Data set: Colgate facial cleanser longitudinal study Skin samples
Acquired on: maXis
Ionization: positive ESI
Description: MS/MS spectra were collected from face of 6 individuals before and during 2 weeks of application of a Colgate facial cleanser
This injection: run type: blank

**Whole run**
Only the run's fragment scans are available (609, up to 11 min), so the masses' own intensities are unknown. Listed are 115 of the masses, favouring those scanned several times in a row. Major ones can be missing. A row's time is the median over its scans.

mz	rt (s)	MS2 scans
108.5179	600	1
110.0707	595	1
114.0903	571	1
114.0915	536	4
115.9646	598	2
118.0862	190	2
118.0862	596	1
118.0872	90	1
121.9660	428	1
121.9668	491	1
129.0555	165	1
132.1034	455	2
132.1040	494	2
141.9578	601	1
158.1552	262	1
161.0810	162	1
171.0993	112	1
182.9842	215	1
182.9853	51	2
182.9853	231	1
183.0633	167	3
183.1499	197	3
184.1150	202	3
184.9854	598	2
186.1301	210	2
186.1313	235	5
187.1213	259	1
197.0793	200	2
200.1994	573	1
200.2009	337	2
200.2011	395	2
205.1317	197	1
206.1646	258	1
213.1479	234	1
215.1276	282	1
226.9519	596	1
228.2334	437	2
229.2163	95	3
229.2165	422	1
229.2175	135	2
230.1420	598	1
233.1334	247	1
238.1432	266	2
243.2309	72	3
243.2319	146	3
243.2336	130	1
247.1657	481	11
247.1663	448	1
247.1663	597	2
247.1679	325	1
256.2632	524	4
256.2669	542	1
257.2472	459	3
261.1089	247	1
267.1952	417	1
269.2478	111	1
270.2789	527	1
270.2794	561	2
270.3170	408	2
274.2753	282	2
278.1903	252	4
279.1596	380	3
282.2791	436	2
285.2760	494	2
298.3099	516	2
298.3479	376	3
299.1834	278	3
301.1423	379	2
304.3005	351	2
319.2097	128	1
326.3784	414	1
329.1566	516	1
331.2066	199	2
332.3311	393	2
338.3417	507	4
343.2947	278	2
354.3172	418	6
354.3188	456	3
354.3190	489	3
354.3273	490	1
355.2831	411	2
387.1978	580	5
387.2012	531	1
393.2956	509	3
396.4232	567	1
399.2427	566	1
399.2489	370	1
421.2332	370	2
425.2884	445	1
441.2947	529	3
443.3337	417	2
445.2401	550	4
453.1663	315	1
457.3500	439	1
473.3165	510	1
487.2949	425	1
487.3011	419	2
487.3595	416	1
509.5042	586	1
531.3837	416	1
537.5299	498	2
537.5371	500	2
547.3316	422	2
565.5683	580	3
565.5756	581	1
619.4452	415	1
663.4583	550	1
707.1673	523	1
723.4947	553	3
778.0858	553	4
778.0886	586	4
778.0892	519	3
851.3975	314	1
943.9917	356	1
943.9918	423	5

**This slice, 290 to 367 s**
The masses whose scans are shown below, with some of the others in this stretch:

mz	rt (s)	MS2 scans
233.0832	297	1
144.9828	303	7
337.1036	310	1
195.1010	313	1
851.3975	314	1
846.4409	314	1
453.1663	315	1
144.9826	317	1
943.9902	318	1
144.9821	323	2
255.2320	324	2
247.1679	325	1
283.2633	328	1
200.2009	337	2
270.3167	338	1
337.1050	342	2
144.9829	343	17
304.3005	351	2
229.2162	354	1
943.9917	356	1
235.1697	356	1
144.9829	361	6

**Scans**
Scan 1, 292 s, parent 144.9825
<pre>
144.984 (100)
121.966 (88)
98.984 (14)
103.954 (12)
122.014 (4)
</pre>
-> Composition C5H2N2NaS+; not identified further. Some main peaks are unassigned, so the spectrum may be mixed.

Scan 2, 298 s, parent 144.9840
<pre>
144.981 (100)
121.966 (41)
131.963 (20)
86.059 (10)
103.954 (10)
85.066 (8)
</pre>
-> Best ion formula, uncertain: C5H2N2NaS+. This scan alone may not settle the call.

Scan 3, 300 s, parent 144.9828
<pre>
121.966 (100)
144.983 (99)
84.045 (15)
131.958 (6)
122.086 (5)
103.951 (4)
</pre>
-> Best ion formula, uncertain: C5H2N2NaS+. This scan alone may not settle the call. Some main peaks are unassigned, so the spectrum may be mixed.

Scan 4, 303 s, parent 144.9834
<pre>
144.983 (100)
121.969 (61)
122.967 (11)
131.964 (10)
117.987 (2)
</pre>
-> Best ion formula, uncertain: C5H2N2NaS+. This scan alone may not settle the call.

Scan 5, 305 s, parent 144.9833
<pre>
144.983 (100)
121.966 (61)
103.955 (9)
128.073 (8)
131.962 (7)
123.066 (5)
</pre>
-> Composition C5H2N2NaS+; not identified further. This scan alone may not settle the call.

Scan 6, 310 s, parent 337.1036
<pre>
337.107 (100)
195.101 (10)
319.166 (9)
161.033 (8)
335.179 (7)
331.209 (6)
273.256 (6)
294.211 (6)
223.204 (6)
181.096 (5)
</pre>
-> Best ion formula, uncertain: C18H18NaO5+. This ion alone may not settle the call.

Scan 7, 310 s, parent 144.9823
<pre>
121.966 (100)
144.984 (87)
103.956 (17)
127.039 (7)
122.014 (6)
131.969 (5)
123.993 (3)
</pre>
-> Reads as inorganic or metal-containing ion. (p = 0.80)

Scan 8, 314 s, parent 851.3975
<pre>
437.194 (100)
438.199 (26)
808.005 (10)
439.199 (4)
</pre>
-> Best ion formula, uncertain: C48H60NaO12+. (p = 0.79)

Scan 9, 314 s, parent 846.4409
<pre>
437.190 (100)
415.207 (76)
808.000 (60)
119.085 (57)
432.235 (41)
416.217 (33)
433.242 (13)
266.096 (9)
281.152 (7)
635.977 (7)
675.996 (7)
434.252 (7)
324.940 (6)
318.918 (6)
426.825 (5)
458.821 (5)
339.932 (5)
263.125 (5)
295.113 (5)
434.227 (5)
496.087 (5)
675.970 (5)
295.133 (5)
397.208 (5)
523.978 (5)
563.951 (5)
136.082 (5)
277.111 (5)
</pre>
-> Likely formula C24H30O6 ([2M+NH4]+, ion C48H64NO12+). This ion alone may not settle the call. (p = 0.82).
Assigned peaks: m/z 496.087 C24H18NO11+; m/z 437.190 C33H25O+; m/z 434.252 C24H36NO6+; m/z 433.242 C21H37O9+; m/z 432.235 C24H34NO6+; m/z 415.207 C31H27O+; m/z 397.208 C17H33O10+; m/z 295.133 C19H19O3+; m/z 295.113 C22H15O+; m/z 281.152 C19H21O2+; m/z 266.096 C20H12N+; m/z 263.125 C15H19O4+; m/z 119.085 C9H11+

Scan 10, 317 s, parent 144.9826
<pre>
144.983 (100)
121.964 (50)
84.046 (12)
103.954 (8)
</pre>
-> Composition C5H2N2NaS+; not identified further.

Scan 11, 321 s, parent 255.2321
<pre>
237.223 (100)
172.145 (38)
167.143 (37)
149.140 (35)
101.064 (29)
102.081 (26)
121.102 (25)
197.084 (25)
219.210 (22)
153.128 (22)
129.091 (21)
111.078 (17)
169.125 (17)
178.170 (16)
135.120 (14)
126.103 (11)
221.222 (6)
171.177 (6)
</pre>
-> A weak lead: FA 16:1, C16H30O2, [M+H]+. (p = 0.65).
Assigned peaks: m/z 237.223 C16H29O+; m/z 219.210 C16H27+; m/z 167.143 C11H19O+; m/z 153.128 C10H17O+; m/z 129.091 C7H13O2+; m/z 121.102 C9H13+

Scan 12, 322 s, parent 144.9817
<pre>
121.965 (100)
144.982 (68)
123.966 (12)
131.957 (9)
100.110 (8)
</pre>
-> Reads as inorganic or metal-containing ion. (p = 0.80)

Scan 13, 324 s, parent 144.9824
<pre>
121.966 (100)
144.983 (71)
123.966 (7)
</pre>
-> Best ion formula, uncertain: C5H2N2NaS+. This scan alone may not settle the call. Some main peaks are unassigned, so the spectrum may be mixed.

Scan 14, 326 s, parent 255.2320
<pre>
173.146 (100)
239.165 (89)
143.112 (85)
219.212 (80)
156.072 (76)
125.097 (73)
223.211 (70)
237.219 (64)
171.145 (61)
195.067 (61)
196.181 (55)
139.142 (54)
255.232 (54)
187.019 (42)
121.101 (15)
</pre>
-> Best ion formula, uncertain: C16H31O2+. Some main peaks are unassigned, so the spectrum may be mixed.

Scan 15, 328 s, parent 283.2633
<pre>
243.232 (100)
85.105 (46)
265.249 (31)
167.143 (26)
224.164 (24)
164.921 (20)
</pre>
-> Best ion formula, uncertain: C18H35O2+. (p = 0.83).
Assigned peaks: m/z 243.232 C15H31O2+; m/z 167.143 C11H19O+

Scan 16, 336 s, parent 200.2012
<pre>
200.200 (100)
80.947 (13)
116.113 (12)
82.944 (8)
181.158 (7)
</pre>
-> Best ion formula, uncertain: C12H26NO+.

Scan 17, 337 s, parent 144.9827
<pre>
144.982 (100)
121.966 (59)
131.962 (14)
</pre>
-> Best ion formula, uncertain: C5H2N2NaS+. This scan alone may not settle the call.

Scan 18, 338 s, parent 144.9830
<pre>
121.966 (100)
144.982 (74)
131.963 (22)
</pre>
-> Best ion formula, uncertain: C5H2N2NaS+. This scan alone may not settle the call. Some main peaks are unassigned, so the spectrum may be mixed.

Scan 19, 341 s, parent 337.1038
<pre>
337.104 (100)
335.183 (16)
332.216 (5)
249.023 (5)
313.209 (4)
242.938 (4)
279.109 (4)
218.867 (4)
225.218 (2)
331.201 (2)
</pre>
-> Best ion formula, uncertain: C18H18NaO5+. This ion alone may not settle the call.

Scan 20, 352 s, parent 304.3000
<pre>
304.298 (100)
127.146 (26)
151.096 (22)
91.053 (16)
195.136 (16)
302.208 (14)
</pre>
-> Composition C21H38N+; not identified further. This scan alone may not settle the call.

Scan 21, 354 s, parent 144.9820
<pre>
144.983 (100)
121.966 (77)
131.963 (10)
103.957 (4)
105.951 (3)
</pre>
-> Probably not a sample metabolite as such: chromium adduct ion, CrC2H7NO3+. (p = 0.86)

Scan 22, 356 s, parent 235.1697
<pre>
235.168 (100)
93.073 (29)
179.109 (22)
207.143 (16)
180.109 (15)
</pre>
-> Best ion formula, uncertain: C15H23O2+. This scan alone may not settle the call.

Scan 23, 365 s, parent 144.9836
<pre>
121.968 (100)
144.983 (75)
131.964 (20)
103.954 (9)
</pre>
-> Probably not a sample metabolite as such: chromium adduct ion, CrC2H7NO3+. (p = 0.86)

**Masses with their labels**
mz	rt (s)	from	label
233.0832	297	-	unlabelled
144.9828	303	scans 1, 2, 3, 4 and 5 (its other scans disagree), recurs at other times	probably C5H2N2NaS+ (the spectrum may be mixed) (perhaps background, or a peak's tail)
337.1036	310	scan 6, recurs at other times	tentatively C18H18NaO5+ (perhaps background, or a peak's tail)
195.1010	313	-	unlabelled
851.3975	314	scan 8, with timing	probably [2M+Na]+ of the molecule that gives 846.4409 (C24H30O6)
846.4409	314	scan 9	probably C24H30O6 [2M+NH4]+
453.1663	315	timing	probably [M+K]+ of the molecule that gives 846.4409 (C24H30O6)
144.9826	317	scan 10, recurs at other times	probably C5H2N2NaS+ (perhaps background, or a peak's tail)
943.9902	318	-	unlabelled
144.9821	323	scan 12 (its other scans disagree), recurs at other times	probably an inorganic or metal-containing ion (perhaps background, or a peak's tail)
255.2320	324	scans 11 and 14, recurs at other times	tentatively FA 16:1, C16H30O2 [M+H]+ (perhaps background, or a peak's tail)
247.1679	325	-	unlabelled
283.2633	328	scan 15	tentatively C18H35O2+
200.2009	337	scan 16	tentatively C12H26NO+
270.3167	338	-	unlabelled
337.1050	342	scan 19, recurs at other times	tentatively C18H18NaO5+ (perhaps background, or a peak's tail)
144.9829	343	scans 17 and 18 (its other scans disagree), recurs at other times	tentatively C5H2N2NaS+ (perhaps background, or a peak's tail)
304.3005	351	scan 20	probably C21H38N+
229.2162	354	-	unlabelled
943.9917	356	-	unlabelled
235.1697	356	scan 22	tentatively C15H23O2+
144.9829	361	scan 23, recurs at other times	probably a chromium adduct ion (perhaps background, or a peak's tail)

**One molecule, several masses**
- At 314 s, 3 masses probably come from one molecule, C24H30O6: 846.4409 [2M+NH4]+, 453.1663 [M+K]+ and 851.3975 [2M+Na]+.